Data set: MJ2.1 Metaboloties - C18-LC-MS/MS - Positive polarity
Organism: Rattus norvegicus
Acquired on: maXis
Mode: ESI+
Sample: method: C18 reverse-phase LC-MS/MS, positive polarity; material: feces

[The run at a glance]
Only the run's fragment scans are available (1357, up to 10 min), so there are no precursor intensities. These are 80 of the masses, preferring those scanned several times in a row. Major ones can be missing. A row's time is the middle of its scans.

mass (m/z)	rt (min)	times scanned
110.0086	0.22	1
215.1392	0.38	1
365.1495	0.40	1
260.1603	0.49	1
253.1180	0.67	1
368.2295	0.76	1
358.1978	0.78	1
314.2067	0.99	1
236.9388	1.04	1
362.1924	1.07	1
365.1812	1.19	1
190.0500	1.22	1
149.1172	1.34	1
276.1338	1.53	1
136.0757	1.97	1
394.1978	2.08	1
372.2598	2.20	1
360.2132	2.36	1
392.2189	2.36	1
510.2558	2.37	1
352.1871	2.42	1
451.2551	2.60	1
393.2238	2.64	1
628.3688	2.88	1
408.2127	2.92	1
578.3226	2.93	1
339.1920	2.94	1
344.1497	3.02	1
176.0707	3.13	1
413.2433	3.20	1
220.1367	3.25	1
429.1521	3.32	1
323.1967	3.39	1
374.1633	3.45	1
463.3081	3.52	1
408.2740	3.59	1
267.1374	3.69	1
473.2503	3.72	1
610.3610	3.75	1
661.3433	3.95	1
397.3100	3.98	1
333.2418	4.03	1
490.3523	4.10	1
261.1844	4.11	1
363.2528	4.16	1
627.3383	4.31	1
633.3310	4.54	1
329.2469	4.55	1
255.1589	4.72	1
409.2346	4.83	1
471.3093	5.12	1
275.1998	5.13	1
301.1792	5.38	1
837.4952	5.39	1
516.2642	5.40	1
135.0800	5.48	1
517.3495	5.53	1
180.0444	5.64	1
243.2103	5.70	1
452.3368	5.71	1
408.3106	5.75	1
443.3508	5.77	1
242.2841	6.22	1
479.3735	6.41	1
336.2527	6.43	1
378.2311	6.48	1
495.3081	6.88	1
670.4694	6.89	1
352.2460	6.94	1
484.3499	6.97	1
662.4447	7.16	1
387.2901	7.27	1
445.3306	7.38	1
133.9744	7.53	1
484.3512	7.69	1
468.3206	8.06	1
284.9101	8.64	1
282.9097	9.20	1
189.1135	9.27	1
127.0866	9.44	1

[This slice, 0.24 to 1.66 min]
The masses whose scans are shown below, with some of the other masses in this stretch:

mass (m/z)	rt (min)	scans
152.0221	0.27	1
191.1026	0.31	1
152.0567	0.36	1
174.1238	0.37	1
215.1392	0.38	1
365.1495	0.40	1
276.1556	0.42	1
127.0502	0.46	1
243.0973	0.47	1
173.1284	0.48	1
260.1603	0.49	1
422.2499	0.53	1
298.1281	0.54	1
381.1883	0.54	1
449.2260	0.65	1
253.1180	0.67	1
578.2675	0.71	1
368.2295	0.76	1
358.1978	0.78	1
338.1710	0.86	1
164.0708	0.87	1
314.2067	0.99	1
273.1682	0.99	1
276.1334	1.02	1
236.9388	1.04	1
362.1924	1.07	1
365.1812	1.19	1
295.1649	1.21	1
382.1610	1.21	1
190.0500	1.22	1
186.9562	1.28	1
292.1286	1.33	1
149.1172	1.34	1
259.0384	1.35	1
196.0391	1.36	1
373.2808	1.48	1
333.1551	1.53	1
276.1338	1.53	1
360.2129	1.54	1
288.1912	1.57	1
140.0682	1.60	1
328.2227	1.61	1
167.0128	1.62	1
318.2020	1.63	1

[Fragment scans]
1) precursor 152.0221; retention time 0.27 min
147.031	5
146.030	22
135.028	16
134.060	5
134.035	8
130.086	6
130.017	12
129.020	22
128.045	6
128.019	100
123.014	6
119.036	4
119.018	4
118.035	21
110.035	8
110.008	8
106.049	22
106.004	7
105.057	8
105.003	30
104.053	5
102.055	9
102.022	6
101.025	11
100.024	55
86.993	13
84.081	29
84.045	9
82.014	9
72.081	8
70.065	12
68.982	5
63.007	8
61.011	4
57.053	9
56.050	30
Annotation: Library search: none. No confident formula. Mass differences fit H2S to 118.035.

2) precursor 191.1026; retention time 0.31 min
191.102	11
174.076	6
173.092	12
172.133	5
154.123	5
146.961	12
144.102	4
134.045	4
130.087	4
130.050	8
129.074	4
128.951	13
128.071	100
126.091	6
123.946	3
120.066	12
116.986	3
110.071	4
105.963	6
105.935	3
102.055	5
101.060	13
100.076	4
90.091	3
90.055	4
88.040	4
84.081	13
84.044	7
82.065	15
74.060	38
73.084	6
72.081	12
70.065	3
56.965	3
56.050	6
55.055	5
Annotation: Tentatively 2,6-diaminopimelic acid, NC(CCCC(N)C(=O)O)C(=O)O (C7H14N2O4, [M+H]+). Class: Carboxylic acids and derivatives.
Candidates for C7H14N2O4 [M+H]+, with the chance of each: 2,6-diaminopimelic acid, NC(CCCC(N)C(=O)O)C(=O)O 66%; something else 34%
Assigned peaks: 55.055 = C4H7+ (loss of C3H8N2O4); 56.050 = C3H6N+ (loss of C4H9NO4); 72.081 = C4H10N+ (loss of C3H5NO4); 74.060 = C3H8NO+ (loss of C4H7NO3); 82.065 = C5H8N+ (loss of C2H7NO4); 84.044 = C4H6NO+ (loss of C3H9NO3); 84.081 = C5H10N+ (loss of C2H5NO4); 88.040 = C3H6NO2+ (loss of C4H9NO2); 100.076 = C5H10NO+ (loss of C2H5NO3); 101.060 = C5H9O2+ (loss of C2H6N2O2); 102.055 = C4H8NO2+ (loss of C3H7NO2); 120.066 = C4H10NO3+ (loss of C3H5NO); 128.071 = C6H10NO2+ (loss of CH5NO2); 130.050 = C5H8NO3+ (loss of C2H7NO); 134.045 = C4H8NO4+ (loss of C3H7N); 173.092 = C7H13N2O3+ (loss of H2O); 174.076 = C7H12NO4+ (loss of NH3); 191.102 = C7H15N2O4+ precursor

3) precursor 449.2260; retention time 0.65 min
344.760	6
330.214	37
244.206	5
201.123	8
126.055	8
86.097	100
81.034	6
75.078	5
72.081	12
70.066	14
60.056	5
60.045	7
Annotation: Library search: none. No confident formula. Fragments with one fitting formula: 126.055 C6H8NO2+, 86.097 C5H12N+, 81.034 C5H5O+, 72.081 C4H10N+, 70.066 C4H8N+, 60.045 C2H6NO+.

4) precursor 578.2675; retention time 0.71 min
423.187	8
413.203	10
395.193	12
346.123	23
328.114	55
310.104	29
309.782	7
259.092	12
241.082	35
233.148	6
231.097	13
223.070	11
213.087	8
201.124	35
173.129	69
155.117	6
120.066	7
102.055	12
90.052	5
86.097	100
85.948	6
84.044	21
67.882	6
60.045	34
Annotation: C23H40N5O12+; most likely C23H39N5O12 as [M+H]+. No structure assigned.
Candidates for C23H39N5O12 [M+H]+, with the chance of each: CCC(C)C(NC(=O)C(CO)NC(=O)C(CCC(=O)O)NC(=O)C(N)CCC(=O)O)C(=O)NC(C(=O)O)C(C)O (in silico) 10%; something else 90%
Assigned peaks: 60.045 = C2H6NO+; 84.044 = C4H6NO+; 86.097 = C5H12N+; 102.055 = C4H8NO2+; 120.066 = C4H10NO3+; 155.117 = C8H15N2O+; 173.129 = C8H17N2O2+; 201.124 = C9H17N2O3+; 213.087 = C9H13N2O4+; 223.070 = C8H9N5O3+•; 231.097 = C9H15N2O5+; 241.082 = C10H13N2O5+; 259.092 = C10H15N2O6+; 310.104 = C13H16N3O6+; 328.114 = C13H18N3O7+; 423.187 = C18H31O11+ (loss of C5H9N5O)

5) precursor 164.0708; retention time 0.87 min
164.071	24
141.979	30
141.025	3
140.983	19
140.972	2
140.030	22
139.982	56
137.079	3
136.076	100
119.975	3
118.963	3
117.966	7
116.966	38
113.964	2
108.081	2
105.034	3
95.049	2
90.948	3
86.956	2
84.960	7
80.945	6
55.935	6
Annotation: Ion formula C9H10NO2+; adduct and structure open. Another ion of the same compound would help confirm this. Much of the strong signal is not assigned to this ion.

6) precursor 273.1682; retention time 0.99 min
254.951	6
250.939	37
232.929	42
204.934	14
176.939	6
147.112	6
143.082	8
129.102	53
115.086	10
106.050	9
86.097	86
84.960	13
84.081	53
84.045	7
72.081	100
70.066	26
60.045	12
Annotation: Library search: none. No confident formula. Fragments with one fitting formula: 129.102 C6H13N2O+, 115.086 C5H11N2O+, 86.097 C5H12N+, 84.081 C5H10N+, 84.045 C4H6NO+, 72.081 C4H10N+, 70.066 C4H8N+, 60.045 C2H6NO+.

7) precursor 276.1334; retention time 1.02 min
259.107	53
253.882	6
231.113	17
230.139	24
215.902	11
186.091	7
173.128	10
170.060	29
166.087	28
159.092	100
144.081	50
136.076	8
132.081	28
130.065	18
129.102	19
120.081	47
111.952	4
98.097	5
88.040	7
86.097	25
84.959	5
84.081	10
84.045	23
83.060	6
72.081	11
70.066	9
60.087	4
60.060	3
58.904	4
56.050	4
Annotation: [M+H]+ of C14H17N3O3; a weak lead is tryptophylalanine, CC(NC(=O)C(N)Cc1c[nH]c2ccccc12)C(=O)O or something close to it. Class: Carboxylic acids and derivatives.
Assigned peaks: 70.066 = C4H8N+; 72.081 = C4H10N+; 83.060 = C4H7N2+ (loss of C10H11NO3); 84.045 = C4H6NO+ (loss of C10H12N2O2); 84.081 = C5H10N+ (loss of C9H8N2O3); 86.097 = C5H12N+ (loss of C9H6N2O3); 88.040 = C3H6NO2+ (loss of C11H12N2O); 98.097 = C6H12N+ (loss of C8H6N2O3); 120.081 = C8H10N+ (loss of C6H8N2O3); 129.102 = C6H13N2O+ (loss of C8H5NO2); 130.065 = C9H8N+ (loss of C5H10N2O3); 132.081 = C9H10N+ (loss of C5H8N2O3); 136.076 = C8H10NO+ (loss of C6H8N2O2); 144.081 = C10H10N+ (loss of C4H8N2O3); 159.092 = C10H11N2+ (loss of C4H7NO3); 166.087 = C9H12NO2+ (loss of C5H6N2O); 170.060 = C11H8NO+ (loss of C3H10N2O2); 186.091 = C12H12NO+ (loss of C2H6N2O2); 231.113 = C13H15N2O2+ (loss of CH3NO); 259.107 = C14H15N2O3+ (loss of NH3)

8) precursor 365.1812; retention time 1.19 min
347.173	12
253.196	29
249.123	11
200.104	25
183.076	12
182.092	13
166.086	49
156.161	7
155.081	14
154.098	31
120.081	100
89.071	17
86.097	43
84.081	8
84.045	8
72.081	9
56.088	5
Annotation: Likely Gln-Ala-Phe, CC(NC(=O)C(N)CCC(N)=O)C(=O)NC(Cc1ccccc1)C(=O)O or a close isomer (C17H24N4O5, [M+H]+). Class: Polypeptides.
Assigned peaks: 72.081 = C4H10N+; 84.045 = C4H6NO+; 84.081 = C5H10N+; 86.097 = C5H12N+; 89.071 = C3H9N2O+; 120.081 = C8H10N+; 154.098 = C7H12N3O+; 155.081 = C7H11N2O2+; 166.086 = C9H12NO2+ (loss of C8H13N3O3); 182.092 = C8H12N3O2+ (loss of C9H13NO3); 183.076 = C8H11N2O3+ (loss of C9H14N2O2); 200.104 = C8H14N3O3+ (loss of C9H11NO2); 249.123 = C13H17N2O3+ (loss of C4H8N2O2); 347.173 = C17H23N4O4+ (loss of H2O)

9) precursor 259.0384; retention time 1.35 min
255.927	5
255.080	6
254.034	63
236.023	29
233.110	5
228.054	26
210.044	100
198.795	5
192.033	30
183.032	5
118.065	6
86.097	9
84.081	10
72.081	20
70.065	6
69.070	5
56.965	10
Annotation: Reads as calcium adduct ion (CaC11H11N2O3+).

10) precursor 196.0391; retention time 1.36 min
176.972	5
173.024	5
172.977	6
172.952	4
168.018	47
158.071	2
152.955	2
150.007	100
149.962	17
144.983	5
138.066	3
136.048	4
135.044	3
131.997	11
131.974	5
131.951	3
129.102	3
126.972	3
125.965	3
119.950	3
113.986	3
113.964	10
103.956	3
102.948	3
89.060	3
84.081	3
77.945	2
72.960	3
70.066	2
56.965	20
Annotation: Reads as calcium adduct ion (CaC6H10N3O2+).

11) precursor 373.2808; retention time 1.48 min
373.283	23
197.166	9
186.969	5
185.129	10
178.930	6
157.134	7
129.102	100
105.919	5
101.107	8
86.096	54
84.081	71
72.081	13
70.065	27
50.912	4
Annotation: [M+H]+ of C18H36N4O4; a weak lead is Lys-Leu-Ile, CCC(C)C(NC(=O)C(CC(C)C)NC(=O)C(N)CCCCN)C(=O)O or something close to it. Class: Polypeptides.
Assigned peaks: 70.065 = C4H8N+; 72.081 = C4H10N+; 84.081 = C5H10N+; 86.096 = C5H12N+; 101.107 = C5H13N2+; 129.102 = C6H13N2O+; 157.134 = C8H17N2O+; 185.129 = C9H17N2O2+ (loss of C9H20N2O2); 197.166 = C11H21N2O+ (loss of C7H16N2O3); 373.283 = C18H37N4O4+ precursor

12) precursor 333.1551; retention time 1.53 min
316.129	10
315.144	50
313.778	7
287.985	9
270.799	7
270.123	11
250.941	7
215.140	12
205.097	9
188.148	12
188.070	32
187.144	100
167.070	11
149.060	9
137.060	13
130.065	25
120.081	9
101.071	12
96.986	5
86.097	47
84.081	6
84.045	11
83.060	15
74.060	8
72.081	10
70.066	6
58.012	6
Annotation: Ion formula C16H21N4O4+; adduct and structure open. Class: Carboxylic acids and derivatives.
Assigned peaks: 70.066 = C4H8N+; 72.081 = C4H10N+; 74.060 = C3H8NO+; 83.060 = C4H7N2+; 84.045 = C4H6NO+; 84.081 = C5H10N+; 86.097 = C5H12N+; 101.071 = C4H9N2O+; 120.081 = C8H10N+; 130.065 = C9H8N+; 137.060 = C8H9O2+ (loss of C8H12N4O2); 149.060 = C9H9O2+ (loss of C7H12N4O2); 167.070 = C9H11O3+ (loss of C7H10N4O); 188.070 = C11H10NO2+ (loss of C5H11N3O2); 205.097 = C11H13N2O2+ (loss of C5H8N2O2); 270.123 = C15H16N3O2+ (loss of CH5NO2); 315.144 = C16H19N4O3+ (loss of H2O); 316.129 = C16H18N3O4+ (loss of NH3)

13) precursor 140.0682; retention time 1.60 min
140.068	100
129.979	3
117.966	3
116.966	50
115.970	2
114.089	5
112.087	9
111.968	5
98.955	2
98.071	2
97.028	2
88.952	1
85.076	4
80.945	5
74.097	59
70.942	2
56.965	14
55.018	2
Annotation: Ion formula probably C5H11NNaO2+. The call may need more than this one scan.

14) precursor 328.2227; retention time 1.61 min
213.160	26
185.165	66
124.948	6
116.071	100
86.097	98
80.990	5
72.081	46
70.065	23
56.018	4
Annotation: C16H30N3O4+; most likely C16H29N3O4 as [M+H]+. No structure assigned. Class: Carboxylic acids and derivatives.
Candidates for C16H29N3O4 [M+H]+, with the chance of each: Ile-Val-Pro, CCC(C)C(N)C(=O)NC(C(=O)N1CCCC1C(=O)O)C(C)C 10%; Val-Ile-Pro, CCC(C)C(NC(=O)C(N)C(C)C)C(=O)N1CCCC1C(=O)O 8%; Leu-Val-Pro, CC(C)CC(N)C(=O)NC(C(=O)N1CCCC1C(=O)O)C(C)C 6%; Val-Leu-Pro, CC(C)CC(NC(=O)C(N)C(C)C)C(=O)N1CCCC1C(=O)O 4%; something else 72%
Assigned peaks: 70.065 = C4H8N+; 72.081 = C4H10N+; 86.097 = C5H12N+; 116.071 = C5H10NO2+; 185.165 = C10H21N2O+ (loss of C6H9NO3); 213.160 = C11H21N2O2+ (loss of C5H9NO2)

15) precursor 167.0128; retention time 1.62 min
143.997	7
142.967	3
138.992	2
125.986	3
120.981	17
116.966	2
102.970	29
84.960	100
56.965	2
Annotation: Reads as inorganic or metal-containing ion.

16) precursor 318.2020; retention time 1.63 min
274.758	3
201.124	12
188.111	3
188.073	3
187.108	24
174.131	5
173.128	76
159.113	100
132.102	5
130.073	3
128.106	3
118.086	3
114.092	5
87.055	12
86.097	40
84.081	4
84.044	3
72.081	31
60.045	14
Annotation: C14H28N3O5+; most likely C14H27N3O5 as [M+H]+. No structure assigned. Class: Carboxylic acids and derivatives.
Candidates for C14H27N3O5 [M+H]+, with the chance of each: Ser-Val-Ile, CCC(C)C(NC(=O)C(NC(=O)C(N)CO)C(C)C)C(=O)O 20%; Ser-Val-Leu, CC(C)CC(NC(=O)C(NC(=O)C(N)CO)C(C)C)C(=O)O 15%; Ser-Leu-Val, CC(C)CC(NC(=O)C(N)CO)C(=O)NC(C(=O)O)C(C)C 7%; something else 58%
Assigned peaks: 60.045 = C2H6NO+; 72.081 = C4H10N+; 86.097 = C5H12N+; 87.055 = C3H7N2O+; 114.092 = C6H12NO+; 132.102 = C6H14NO2+ (loss of C8H14N2O3); 159.113 = C7H15N2O2+ (loss of C7H13NO3); 173.128 = C8H17N2O2+ (loss of C6H11NO3); 187.108 = C8H15N2O3+ (loss of C6H13NO2); 201.124 = C9H17N2O3+ (loss of C5H11NO2)

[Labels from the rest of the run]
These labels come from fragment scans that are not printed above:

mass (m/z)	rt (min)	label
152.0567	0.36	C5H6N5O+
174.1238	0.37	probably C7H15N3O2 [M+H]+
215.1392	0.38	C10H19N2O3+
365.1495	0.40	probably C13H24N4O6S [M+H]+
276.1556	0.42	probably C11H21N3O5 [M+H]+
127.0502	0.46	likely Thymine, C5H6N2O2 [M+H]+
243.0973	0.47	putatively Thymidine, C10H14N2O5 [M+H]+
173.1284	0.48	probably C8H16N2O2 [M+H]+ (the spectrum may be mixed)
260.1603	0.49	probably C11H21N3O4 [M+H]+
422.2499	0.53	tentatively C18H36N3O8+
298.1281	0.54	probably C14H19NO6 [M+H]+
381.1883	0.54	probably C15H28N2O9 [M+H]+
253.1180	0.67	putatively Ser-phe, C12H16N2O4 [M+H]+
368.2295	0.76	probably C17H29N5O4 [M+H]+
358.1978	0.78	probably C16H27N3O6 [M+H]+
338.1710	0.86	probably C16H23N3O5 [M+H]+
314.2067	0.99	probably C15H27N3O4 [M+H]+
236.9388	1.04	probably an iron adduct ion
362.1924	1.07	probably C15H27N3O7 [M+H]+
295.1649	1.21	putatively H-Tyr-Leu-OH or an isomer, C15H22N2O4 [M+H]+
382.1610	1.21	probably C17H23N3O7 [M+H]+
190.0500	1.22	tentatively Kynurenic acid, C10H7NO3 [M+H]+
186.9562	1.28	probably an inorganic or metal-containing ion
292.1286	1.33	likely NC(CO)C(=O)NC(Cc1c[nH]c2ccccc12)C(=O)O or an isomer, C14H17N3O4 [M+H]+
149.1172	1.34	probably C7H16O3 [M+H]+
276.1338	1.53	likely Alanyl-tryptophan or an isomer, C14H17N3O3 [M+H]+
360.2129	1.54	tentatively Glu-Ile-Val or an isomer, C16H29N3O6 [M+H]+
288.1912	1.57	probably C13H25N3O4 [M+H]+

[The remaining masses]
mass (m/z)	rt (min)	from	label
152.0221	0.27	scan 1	unknown
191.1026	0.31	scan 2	tentatively 2,6-diaminopimelic acid, C7H14N2O4 [M+H]+
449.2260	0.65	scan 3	unknown
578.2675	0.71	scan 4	probably C23H39N5O12 [M+H]+
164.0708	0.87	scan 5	probably C9H10NO2+ (the spectrum may be mixed)
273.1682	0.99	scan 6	unknown
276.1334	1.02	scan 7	tentatively tryptophylalanine or an isomer, C14H17N3O3 [M+H]+
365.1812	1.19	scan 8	likely Gln-Ala-Phe or an isomer, C17H24N4O5 [M+H]+
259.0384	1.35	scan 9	probably a calcium adduct ion
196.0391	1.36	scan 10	probably a calcium adduct ion
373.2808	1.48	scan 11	tentatively Lys-Leu-Ile or an isomer, C18H36N4O4 [M+H]+
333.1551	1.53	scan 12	C16H21N4O4+
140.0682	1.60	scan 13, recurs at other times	tentatively C5H11NNaO2+ (perhaps background, or a peak's tail)
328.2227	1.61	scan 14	probably C16H29N3O4 [M+H]+
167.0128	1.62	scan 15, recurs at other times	probably an inorganic or metal-containing ion (perhaps background, or a peak's tail)
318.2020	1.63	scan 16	probably C14H27N3O5 [M+H]+